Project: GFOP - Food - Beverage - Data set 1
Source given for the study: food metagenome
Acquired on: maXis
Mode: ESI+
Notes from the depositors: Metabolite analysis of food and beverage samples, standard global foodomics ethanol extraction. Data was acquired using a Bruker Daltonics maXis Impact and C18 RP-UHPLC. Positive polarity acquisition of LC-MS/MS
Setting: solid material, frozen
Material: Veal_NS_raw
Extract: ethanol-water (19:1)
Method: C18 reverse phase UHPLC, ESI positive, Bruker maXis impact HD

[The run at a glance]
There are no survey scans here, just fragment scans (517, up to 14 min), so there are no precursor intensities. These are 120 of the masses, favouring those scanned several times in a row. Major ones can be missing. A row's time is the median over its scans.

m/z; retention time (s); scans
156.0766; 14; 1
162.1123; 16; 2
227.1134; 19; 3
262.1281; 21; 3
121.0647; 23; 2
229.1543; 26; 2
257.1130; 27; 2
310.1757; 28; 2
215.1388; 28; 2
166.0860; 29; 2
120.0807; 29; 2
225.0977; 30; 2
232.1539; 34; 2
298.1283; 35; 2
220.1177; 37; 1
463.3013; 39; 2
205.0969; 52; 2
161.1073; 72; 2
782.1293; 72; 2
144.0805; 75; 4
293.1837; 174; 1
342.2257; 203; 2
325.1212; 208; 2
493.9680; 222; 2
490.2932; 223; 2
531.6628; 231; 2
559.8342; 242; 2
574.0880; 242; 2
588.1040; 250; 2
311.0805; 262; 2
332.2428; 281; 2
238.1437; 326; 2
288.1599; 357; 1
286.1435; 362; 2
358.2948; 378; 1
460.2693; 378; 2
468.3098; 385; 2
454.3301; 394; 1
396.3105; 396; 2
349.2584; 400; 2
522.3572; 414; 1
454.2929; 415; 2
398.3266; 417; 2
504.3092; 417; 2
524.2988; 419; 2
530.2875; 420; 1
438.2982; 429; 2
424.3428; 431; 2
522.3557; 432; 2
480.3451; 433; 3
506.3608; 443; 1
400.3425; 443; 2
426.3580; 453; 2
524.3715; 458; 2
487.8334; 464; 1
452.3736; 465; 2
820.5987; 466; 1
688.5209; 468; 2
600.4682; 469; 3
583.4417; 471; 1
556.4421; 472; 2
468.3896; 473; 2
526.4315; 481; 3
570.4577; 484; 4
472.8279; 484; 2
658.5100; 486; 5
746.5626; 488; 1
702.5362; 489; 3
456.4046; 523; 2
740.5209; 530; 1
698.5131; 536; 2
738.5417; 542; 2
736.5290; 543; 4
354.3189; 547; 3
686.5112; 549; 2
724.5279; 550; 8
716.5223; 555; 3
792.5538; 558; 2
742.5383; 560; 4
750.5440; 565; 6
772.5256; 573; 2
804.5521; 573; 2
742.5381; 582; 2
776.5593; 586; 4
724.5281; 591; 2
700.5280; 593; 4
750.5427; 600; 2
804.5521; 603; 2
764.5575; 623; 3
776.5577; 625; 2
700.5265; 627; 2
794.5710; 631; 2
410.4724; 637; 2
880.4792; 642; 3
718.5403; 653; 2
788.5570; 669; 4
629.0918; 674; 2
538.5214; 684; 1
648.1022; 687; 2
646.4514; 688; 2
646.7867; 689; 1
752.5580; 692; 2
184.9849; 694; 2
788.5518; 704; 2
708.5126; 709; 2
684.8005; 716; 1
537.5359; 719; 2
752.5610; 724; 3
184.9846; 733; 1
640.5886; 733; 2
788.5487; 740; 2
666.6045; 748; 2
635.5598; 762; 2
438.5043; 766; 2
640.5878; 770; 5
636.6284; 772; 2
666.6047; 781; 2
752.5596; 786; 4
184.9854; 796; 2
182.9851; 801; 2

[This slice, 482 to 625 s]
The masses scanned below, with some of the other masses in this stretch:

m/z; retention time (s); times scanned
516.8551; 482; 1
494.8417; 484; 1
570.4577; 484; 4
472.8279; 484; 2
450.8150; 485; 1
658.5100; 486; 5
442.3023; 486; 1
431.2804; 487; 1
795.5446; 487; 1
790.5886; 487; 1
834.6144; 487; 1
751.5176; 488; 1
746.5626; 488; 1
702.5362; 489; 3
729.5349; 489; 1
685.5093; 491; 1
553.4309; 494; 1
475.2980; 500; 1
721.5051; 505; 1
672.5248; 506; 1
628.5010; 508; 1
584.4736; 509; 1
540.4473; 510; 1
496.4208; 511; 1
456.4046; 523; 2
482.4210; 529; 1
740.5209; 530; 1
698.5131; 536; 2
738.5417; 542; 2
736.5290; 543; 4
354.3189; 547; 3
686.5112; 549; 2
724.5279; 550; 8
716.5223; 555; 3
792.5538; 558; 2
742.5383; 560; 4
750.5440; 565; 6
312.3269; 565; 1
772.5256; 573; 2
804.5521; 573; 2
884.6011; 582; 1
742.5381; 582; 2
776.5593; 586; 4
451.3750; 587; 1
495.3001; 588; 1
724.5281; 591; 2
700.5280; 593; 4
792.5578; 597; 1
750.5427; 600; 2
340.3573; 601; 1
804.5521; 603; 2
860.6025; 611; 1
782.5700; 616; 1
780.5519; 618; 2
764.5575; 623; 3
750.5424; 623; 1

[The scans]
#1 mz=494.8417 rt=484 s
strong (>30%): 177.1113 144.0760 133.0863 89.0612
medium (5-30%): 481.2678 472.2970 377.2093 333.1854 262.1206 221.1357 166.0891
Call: Fragments with one fitting formula: 144.0760 C5H10N3O2+, 133.0863 C6H13O3+. Commonly read as 133.0863 (polyethylene glycol unit), though other structures fit.

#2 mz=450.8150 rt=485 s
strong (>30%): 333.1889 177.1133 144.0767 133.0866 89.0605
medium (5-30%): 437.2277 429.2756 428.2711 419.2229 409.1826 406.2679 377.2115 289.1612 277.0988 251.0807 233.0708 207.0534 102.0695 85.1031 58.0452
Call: Fragments with one fitting formula: 133.0866 C6H13O3+, 89.0605 C4H9O2+. Commonly read as 133.0866 (polyethylene glycol unit), 89.0605 (polyethylene glycol unit), though other structures fit.

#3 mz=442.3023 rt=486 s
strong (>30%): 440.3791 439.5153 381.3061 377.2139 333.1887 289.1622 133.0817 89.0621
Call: Ion formula probably C24H41N3NaO3+. This ion alone may not settle the call. Much of the strong signal is not assigned to this ion.

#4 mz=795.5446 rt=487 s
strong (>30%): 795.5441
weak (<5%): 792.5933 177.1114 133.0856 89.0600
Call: C39H80NaO14+; most likely C39H80O14 as [M+Na]+. No structure assigned. Likely class: Organooxygen compounds. This ion alone may not settle the call.
Assigned peaks:
  89.0600: C4H9O2+
  133.0856: C6H13O3+
  177.1114: C8H17O4+
  795.5441: C39H80NaO14+ precursor

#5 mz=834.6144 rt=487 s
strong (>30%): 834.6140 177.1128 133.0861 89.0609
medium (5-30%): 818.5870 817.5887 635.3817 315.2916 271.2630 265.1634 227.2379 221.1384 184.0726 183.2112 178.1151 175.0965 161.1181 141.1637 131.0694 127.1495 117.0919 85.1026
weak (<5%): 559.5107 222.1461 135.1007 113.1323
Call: [M+NH4]+ of C41H84O15; a weak lead is CCCCCCCCCCCCCOCCOCCOCCOCCOCCOCCOCCOCCOCCOCCOCCOCCOCCOCCO or something close to it. Likely class: Organooxygen compounds.
Structure candidates for C41H84O15 [M+NH4]+, most likely first:
  CCCCCCCCCCCCCOCCOCCOCCOCCOCCOCCOCCOCCOCCOCCOCCOCCOCCOCCO 0.37
  CC(C)CCCCCCCCCCOCCOCCOCCOCCOCCOCCOCCOCCOCCOCCOCCOCCOCCOCCO 0.05
  none of these 0.58
Assigned peaks:
  113.1323: C8H17+
  117.0919: C6H13O2+
  131.0694: C6H11O3+
  133.0861: C6H13O3+
  135.1007: C6H15O3+
  141.1637: C10H21+
  161.1181: C8H17O3+
  175.0965: C8H15O4+
  177.1128: C8H17O4+
  183.2112: C13H27+
  221.1384: C10H21O5+
  227.2379: C15H31O+
  265.1634: C12H25O6+
  271.2630: C17H35O2+
  315.2916: C22H37N+•
  635.3817: C28H59O15+
  817.5887: C41H85O15+ (NH3 lost)
  818.5870: C40H84NO15+ (CH4 lost)
  834.6140: C41H88NO15+ precursor

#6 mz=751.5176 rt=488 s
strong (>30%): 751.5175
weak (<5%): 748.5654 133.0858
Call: C37H76NaO13+; most likely C37H76O13 as [M+Na]+. No structure assigned. Likely class: Organooxygen compounds. This ion alone may not settle the call.
Assigned peaks:
  133.0858: C6H13O3+
  751.5175: C37H76NaO13+ precursor

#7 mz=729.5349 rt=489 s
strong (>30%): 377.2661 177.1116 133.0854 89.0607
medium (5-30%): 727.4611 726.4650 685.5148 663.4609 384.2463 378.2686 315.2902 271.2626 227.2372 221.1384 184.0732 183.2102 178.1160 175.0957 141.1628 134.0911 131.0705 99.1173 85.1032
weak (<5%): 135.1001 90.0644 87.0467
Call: Comes out with scan 6, and together they fit one molecule, C37H76O13, as [M+Na]+ there and [M+H]+ here. [M+H]+ of C37H76O13; a weak lead is CCCCCCCCCCCCCOCCOCCOCCOCCOCCOCCOCCOCCOCCOCCOCCOCCO or something close to it. Likely class: Organooxygen compounds.
Structure candidates for C37H76O13 [M+H]+, most likely first:
  CCCCCCCCCCCCCOCCOCCOCCOCCOCCOCCOCCOCCOCCOCCOCCOCCO 0.36
  CC(C)CCCCCCCCCCOCCOCCOCCOCCOCCOCCOCCOCCOCCOCCOCCOCCO 0.06
  CCCCCCC(CCCCC)COCCOCCOCCOCCOCCOCCOCCOCCOCCOCCOCCOCCO 0.05
  CCCCCCCC(CCCCC)OCCOCCOCCOCCOCCOCCOCCOCCOCCOCCOCCOCCO 0.04
  none of these 0.49
Assigned peaks:
  99.1173: C7H15+
  131.0705: C6H11O3+
  133.0854: C6H13O3+
  175.0957: C8H15O4+
  177.1116: C8H17O4+
  183.2102: C13H27+
  221.1384: C10H21O5+
  227.2372: C15H31O+
  271.2626: C17H35O2+
  315.2902: C19H39O3+

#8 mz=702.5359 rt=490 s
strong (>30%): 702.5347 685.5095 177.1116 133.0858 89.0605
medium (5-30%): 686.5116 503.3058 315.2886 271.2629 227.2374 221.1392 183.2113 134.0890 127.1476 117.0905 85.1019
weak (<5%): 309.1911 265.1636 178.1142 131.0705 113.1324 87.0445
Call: [M+NH4]+ of C35H72O12; a weak lead is CCCCCCCCCCCCCOCCOCCOCCOCCOCCOCCOCCOCCOCCOCCOCCO or something close to it. Likely class: Organooxygen compounds.
Structure candidates for C35H72O12 [M+NH4]+, most likely first:
  CCCCCCCCCCCCCOCCOCCOCCOCCOCCOCCOCCOCCOCCOCCOCCO 0.41
  CC(C)CCCCCCCCCCOCCOCCOCCOCCOCCOCCOCCOCCOCCOCCOCCO 0.07
  none of these 0.52
Assigned peaks:
  85.1019: C6H13+
  87.0445: C4H7O2+
  89.0605: C4H9O2+
  113.1324: C8H17+
  117.0905: C6H13O2+
  127.1476: C9H19+
  131.0705: C6H11O3+
  133.0858: C6H13O3+
  177.1116: C8H17O4+
  183.2113: C13H27+
  221.1392: C10H21O5+
  227.2374: C15H31O+
  265.1636: C12H25O6+
  271.2629: C17H35O2+
  309.1911: C14H29O7+
  315.2886: C19H39O3+
  503.3058: C22H47O12+
  685.5095: C35H73O12+ (NH3 lost)
  702.5347: C35H76NO12+ precursor

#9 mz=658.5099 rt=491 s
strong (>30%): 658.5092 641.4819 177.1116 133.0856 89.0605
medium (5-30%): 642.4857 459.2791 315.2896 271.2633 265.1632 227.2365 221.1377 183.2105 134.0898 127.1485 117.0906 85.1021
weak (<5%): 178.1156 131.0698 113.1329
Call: [M+NH4]+ of C33H68O11; a weak lead is C13-Alcohol-10-ethoxylate, CCCCCCCCCCCCCOCCOCCOCCOCCOCCOCCOCCOCCOCCOCCO or something close to it. Likely class: Organooxygen compounds.
Structure candidates for C33H68O11 [M+NH4]+, most likely first:
  C13-Alcohol-10-ethoxylate, CCCCCCCCCCCCCOCCOCCOCCOCCOCCOCCOCCOCCOCCOCCO 0.40
  CC(C)CCCCCCCCCCOCCOCCOCCOCCOCCOCCOCCOCCOCCOCCO 0.07
  none of these 0.53
Assigned peaks:
  85.1021: C6H13+
  89.0605: C4H9O2+
  113.1329: C8H17+
  117.0906: C6H13O2+
  127.1485: C9H19+
  131.0698: C6H11O3+
  133.0856: C6H13O3+
  177.1116: C8H17O4+
  183.2105: C13H27+
  221.1377: C10H21O5+
  227.2365: C15H31O+
  265.1632: C12H25O6+
  271.2633: C17H35O2+
  315.2896: C19H39O3+
  459.2791: C20H43O11+
  641.4819: C33H69O11+ (NH3 lost)
  658.5092: C33H72NO11+ precursor

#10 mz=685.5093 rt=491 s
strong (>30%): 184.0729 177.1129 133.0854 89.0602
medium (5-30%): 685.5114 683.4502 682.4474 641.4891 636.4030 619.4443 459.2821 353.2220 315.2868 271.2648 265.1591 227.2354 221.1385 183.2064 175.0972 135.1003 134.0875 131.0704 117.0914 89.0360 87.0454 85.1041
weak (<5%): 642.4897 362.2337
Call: Elutes with scan 8, and the two masses fit one molecule, C35H72O12, as [M+NH4]+ there and [M+H]+ here. From this scan alone: Fragments with one fitting formula: 131.0704 C6H11O3+, 117.0914 C6H13O2+, 89.0602 C4H9O2+. Commonly read as 89.0602 (polyethylene glycol unit), though other structures fit.

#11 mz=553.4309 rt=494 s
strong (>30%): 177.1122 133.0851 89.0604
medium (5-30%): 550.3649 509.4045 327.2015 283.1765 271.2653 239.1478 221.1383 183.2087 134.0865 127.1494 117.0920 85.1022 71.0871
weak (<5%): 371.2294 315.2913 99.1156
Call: C29H61O9+; most likely C29H60O9 as [M+H]+. No structure assigned.
Structure candidates for C29H60O9 [M+H]+, most likely first:
  CCCCCCCCCCCC(C)OCCOCCOCCOCCOCCOCCOCCOCCO 0.14
  CCCCCCCCCCCCCOCCOCCOCCOCCOCCOCCOCCOCCO 0.11
  none of these 0.75
Assigned peaks:
  89.0604: C4H9O2+
  117.0920: C6H13O2+
  133.0851: C6H13O3+
  177.1122: C8H17O4+
  221.1383: C10H21O5+
  239.1478: C10H23O6+
  283.1765: C12H27O7+
  327.2015: C14H31O8+
  371.2294: C16H35O9+
  509.4045: C27H57O8+ (C2H4O lost)

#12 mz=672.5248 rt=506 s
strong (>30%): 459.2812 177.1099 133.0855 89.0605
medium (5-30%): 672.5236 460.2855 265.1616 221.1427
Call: C34H74NO11+; most likely C34H70O11 as [M+NH4]+. No structure assigned. Likely class: Organooxygen compounds.
Structure candidates for C34H70O11 [M+NH4]+, most likely first:
  CCCCCCCCCCCCCCOCCOCCOCCOCCOCCOCCOCCOCCOCCOCCO 0.28
  CCCCCCCCCCCCC(C)OCCOCCOCCOCCOCCOCCOCCOCCOCCOCCO (in silico) 0.05
  none of these 0.67
Assigned peaks:
  89.0605: C4H9O2+
  133.0855: C6H13O3+
  459.2812: C20H43O11+
  672.5236: C34H74NO11+ precursor

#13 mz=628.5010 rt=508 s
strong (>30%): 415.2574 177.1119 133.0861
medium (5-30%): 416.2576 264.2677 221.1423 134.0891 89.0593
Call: C32H70NO10+; most likely C32H66O10 as [M+NH4]+. No structure assigned. Likely class: Organooxygen compounds.
Structure candidates for C32H66O10 [M+NH4]+, most likely first:
  CCCCCCCCCCCCCCOCCOCCOCCOCCOCCOCCOCCOCCOCCO 0.29
  CCCCCCCCCCCCC(C)OCCOCCOCCOCCOCCOCCOCCOCCOCCO (in silico) 0.04
  none of these 0.67
Assigned peaks:
  89.0593: C4H9O2+
  133.0861: C6H13O3+
  177.1119: C8H17O4+
  221.1423: C13H19NO2+•
  264.2677: C18H34N+

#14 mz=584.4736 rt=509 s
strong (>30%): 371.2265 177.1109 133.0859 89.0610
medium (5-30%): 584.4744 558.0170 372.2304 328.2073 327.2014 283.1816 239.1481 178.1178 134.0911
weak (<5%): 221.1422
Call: [M+NH4]+ of C30H62O9; a weak lead is CCCCCCCCCCCCCCOCCOCCOCCOCCOCCOCCOCCOCCO or something close to it. Likely class: Organooxygen compounds. This scan alone may not settle the call.
Assigned peaks:
  133.0859: C6H13O3+
  239.1481: C10H23O6+
  327.2014: C14H31O8+
  371.2265: C16H35O9+
  584.4744: C30H66NO9+ precursor

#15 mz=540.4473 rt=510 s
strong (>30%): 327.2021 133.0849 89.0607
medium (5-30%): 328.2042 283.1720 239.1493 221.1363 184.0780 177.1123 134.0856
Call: The ion is C28H62NO8+. Likely class: Organooxygen compounds. This scan alone may not settle the call.
Assigned peaks:
  239.1493: C10H23O6+
  327.2021: C14H31O8+

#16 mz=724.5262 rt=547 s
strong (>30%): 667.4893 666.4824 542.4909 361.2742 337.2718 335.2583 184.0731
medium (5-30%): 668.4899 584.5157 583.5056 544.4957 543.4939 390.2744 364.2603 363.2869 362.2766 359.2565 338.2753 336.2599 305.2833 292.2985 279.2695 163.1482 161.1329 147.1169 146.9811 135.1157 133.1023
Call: Ion formula probably C41H75NO7P+.
Assigned peaks:
  147.1169: C11H15+
  161.1329: C12H17+
  163.1482: C12H19+
  184.0731: C5H15NO4P+
  279.2695: C19H35O+
  292.2985: C20H38N+
  305.2833: C21H37O+
  335.2583: C21H35O3+
  337.2718: C21H37O3+
  359.2565: C23H35O3+
  361.2742: C23H37O3+
  364.2603: C18H39NO4P+
  390.2744: C24H38O4+•
  583.5056: C39H67O3+
  584.5157: C35H71NO3P+
  666.4824: C38H69NO6P+ (C3H6O lost)

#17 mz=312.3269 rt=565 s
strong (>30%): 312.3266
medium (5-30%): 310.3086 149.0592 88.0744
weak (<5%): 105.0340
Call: The ion is C20H42NO+. This scan alone may not settle the call.

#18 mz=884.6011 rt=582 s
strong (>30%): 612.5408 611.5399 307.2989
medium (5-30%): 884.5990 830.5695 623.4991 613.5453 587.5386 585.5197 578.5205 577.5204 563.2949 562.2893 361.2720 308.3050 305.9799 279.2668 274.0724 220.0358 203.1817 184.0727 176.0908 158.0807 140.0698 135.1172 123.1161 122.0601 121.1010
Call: Neutral losses: 3 H2O to 830.5695. Fragments with one fitting formula: 135.1172 C10H15+, 123.1161 C9H15+, 122.0601 C7H8NO+, 121.1010 C9H13+.

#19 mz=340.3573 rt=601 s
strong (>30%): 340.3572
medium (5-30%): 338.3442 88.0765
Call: The ion is C22H46NO+. This scan alone may not settle the call.

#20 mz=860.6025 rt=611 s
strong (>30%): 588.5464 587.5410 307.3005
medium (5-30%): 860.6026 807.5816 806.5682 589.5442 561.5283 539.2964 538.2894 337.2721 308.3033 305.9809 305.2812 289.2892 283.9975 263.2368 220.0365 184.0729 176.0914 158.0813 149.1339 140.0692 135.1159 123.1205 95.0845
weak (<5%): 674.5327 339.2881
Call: Neutral losses: 3 H2O to 806.5682. Fragments with one fitting formula: 158.0813 C7H12NO3+.

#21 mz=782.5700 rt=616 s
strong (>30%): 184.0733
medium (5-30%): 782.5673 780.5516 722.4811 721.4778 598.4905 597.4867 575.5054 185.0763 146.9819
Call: Ion formula probably C44H81NO8P+. Likely class: Glycerophospholipids.
Assigned peaks:
  184.0733: C5H15NO4P+
  575.5054: C37H67O4+
  782.5673: C44H81NO8P+ precursor

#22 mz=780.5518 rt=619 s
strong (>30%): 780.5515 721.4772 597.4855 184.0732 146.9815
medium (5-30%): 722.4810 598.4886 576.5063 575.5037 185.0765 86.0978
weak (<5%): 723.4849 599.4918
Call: Ion formula probably C42H80NNaO8P+. Likely class: Glycerophospholipids.
Assigned peaks:
  146.9815: C2H5NaO4P+
  721.4772: C39H71NaO8P+ (C3H9N lost)
  780.5515: C42H80NNaO8P+ precursor

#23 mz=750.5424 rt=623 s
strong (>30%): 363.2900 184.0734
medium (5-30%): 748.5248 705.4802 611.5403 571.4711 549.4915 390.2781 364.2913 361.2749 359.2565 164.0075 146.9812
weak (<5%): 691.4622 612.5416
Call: Ion formula probably C43H77NO7P+.
Assigned peaks:
  184.0734: C5H15NO4P+
  359.2565: C23H35O3+
  361.2749: C23H37O3+
  363.2900: C23H39O3+
  571.4711: C37H63O4+
  611.5403: C41H71O3+

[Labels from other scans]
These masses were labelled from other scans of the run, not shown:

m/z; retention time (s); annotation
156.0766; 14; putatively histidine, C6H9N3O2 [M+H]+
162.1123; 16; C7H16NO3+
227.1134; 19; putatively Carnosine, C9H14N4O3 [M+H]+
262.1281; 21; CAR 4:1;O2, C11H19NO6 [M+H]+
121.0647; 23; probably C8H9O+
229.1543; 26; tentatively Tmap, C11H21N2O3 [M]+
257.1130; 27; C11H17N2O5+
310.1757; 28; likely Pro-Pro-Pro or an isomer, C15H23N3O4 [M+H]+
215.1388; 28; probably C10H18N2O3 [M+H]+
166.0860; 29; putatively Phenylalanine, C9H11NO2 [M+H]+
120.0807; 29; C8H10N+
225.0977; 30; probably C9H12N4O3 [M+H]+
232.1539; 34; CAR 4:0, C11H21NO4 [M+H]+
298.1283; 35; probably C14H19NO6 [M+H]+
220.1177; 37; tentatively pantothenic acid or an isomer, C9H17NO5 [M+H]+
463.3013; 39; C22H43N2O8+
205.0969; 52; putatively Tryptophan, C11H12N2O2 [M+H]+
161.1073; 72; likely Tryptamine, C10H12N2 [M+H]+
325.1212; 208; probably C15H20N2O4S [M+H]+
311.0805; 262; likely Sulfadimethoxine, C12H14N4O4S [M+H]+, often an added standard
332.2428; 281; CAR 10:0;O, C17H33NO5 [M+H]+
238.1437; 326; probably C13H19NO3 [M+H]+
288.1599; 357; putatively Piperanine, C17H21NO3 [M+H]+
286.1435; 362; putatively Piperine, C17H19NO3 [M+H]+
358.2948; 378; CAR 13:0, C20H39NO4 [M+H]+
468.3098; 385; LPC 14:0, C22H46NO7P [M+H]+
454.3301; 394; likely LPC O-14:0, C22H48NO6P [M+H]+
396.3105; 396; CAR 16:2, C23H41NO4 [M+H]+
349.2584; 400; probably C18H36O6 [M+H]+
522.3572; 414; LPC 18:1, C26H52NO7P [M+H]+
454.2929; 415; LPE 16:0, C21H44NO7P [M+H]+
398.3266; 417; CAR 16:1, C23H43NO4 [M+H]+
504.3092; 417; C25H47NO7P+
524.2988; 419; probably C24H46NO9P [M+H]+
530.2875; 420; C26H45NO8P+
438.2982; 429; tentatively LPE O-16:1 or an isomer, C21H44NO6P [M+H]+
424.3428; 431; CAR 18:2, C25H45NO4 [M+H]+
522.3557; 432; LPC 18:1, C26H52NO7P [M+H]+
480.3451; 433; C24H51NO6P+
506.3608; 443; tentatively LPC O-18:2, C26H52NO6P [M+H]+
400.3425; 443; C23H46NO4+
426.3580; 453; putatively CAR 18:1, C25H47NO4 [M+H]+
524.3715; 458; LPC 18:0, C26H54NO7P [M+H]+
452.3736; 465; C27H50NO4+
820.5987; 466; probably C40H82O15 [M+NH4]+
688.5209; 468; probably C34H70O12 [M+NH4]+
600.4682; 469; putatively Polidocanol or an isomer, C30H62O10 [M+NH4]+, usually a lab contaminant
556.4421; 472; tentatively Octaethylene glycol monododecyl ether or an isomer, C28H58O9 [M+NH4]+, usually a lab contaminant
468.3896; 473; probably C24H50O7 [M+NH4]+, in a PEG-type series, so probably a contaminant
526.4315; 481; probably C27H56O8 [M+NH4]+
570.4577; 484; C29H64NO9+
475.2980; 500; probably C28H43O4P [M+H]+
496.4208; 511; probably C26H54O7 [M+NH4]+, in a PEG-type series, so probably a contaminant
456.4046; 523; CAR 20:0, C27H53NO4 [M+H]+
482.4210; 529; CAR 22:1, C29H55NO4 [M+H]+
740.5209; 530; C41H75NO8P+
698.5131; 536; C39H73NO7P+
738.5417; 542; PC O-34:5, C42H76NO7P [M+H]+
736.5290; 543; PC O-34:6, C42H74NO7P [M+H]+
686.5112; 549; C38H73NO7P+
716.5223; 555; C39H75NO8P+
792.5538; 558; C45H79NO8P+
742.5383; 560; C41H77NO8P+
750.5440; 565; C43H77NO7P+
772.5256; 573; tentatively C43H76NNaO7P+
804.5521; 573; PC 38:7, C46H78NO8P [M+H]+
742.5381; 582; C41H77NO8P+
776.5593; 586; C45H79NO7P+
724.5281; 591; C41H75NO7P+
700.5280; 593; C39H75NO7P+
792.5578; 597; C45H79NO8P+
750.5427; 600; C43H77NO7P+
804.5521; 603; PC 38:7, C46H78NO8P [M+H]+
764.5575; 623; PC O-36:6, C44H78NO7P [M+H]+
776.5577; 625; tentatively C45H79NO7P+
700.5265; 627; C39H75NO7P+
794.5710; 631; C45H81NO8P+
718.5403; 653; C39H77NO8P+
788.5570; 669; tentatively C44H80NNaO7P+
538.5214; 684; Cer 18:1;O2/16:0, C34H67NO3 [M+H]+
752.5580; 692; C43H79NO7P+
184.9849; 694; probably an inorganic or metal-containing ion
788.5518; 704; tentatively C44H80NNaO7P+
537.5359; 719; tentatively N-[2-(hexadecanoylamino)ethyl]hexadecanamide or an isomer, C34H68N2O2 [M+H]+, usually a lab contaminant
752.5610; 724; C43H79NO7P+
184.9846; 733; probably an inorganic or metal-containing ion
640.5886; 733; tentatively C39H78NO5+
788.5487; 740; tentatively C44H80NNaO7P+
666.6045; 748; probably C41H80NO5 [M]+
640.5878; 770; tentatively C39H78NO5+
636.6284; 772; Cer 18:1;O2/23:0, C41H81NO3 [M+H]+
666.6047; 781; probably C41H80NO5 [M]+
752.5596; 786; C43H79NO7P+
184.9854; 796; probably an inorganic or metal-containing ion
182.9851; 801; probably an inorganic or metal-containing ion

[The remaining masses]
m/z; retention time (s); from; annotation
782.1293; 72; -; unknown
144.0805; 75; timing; probably [M+H-NH3]+ of the molecule that gives 161.1073 (likely Tryptamine)
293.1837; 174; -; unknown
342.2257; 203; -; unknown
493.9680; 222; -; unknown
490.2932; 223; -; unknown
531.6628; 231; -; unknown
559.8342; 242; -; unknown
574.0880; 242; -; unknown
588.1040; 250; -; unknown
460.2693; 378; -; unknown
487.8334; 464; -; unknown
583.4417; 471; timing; probably [M+H]+ of the molecule that gives 600.4682 (putatively Polidocanol or an isomer), usually a lab contaminant
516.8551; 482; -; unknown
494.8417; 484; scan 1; unknown
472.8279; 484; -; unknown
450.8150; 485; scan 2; unknown
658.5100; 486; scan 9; tentatively C13-Alcohol-10-ethoxylate or an isomer, C33H68O11 [M+NH4]+, usually a lab contaminant
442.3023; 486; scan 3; tentatively C24H41N3NaO3+ (the spectrum may be mixed)
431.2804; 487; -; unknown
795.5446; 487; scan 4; probably C39H80O14 [M+Na]+
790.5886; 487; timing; probably [M+NH4]+ of the molecule that gives 795.5446 (C39H80O14)
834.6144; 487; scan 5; tentatively CCCCCCCCCCCCCOCCOCCOCCOCCOCCOCCOCCOCCOCCOCCOCCOCCOCCOCCO or an isomer, C41H84O15 [M+NH4]+, usually a lab contaminant
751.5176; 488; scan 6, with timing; probably [M+Na]+ of the molecule that gives 729.5349 (C37H76O13), usually a lab contaminant
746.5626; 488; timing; probably [M+NH4]+ of the molecule that gives 729.5349 (C37H76O13), usually a lab contaminant
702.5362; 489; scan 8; tentatively CCCCCCCCCCCCCOCCOCCOCCOCCOCCOCCOCCOCCOCCOCCOCCO or an isomer, C35H72O12 [M+NH4]+, usually a lab contaminant
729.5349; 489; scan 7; tentatively CCCCCCCCCCCCCOCCOCCOCCOCCOCCOCCOCCOCCOCCOCCOCCOCCO or an isomer, C37H76O13 [M+H]+, usually a lab contaminant
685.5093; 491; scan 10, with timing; probably [M+H]+ of the molecule that gives 702.5362 (C35H72O12), usually a lab contaminant
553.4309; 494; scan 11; probably C29H60O9 [M+H]+
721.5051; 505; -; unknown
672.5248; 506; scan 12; probably C34H70O11 [M+NH4]+, in a PEG-type series, so probably a contaminant
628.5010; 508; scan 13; probably C32H66O10 [M+NH4]+, in a PEG-type series, so probably a contaminant
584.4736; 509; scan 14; tentatively CCCCCCCCCCCCCCOCCOCCOCCOCCOCCOCCOCCOCCO or an isomer, C30H62O9 [M+NH4]+, usually a lab contaminant
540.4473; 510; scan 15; probably C28H62NO8+, in a PEG-type series, so probably a contaminant
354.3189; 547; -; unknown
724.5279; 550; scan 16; tentatively C41H75NO7P+
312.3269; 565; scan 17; probably C20H42NO+
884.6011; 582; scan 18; unknown
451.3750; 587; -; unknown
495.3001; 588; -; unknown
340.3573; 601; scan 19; probably C22H46NO+
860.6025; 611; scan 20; unknown
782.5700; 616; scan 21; tentatively C44H81NO8P+
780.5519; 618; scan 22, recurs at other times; tentatively C42H80NNaO8P+ (perhaps background, or a peak's tail)
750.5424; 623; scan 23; tentatively C43H77NO7P+
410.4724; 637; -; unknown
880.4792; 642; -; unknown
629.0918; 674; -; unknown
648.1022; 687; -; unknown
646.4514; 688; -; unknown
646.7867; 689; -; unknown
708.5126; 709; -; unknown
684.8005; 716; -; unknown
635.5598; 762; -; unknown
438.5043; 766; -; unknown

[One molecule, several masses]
- At 72 s, 2 masses probably come from one molecule, likely Tryptamine (C10H12N2): 161.1073 [M+H]+ and 144.0805 [M+H-NH3]+.
- At 469 s, 2 masses probably come from one molecule, putatively Polidocanol or an isomer (C30H62O10), usually a lab contaminant: 600.4682 [M+NH4]+ and 583.4417 [M+H]+.
- At 487 s, 2 masses probably come from one molecule, C39H80O14: 795.5446 [M+Na]+ and 790.5886 [M+NH4]+.
- At 489 s, 2 masses probably come from one molecule, tentatively CCCCCCCCCCCCCOCCOCCOCCOCCOCCOCCOCCOCCOCCOCCOCCO or an isomer (C35H72O12), usually a lab contaminant: 702.5362 [M+NH4]+ and 685.5093 [M+H]+.
- At 489 s, 3 masses probably come from one molecule, tentatively CCCCCCCCCCCCCOCCOCCOCCOCCOCCOCCOCCOCCOCCOCCOCCOCCO or an isomer (C37H76O13), usually a lab contaminant: 729.5349 [M+H]+, 751.5176 [M+Na]+ and 746.5626 [M+NH4]+.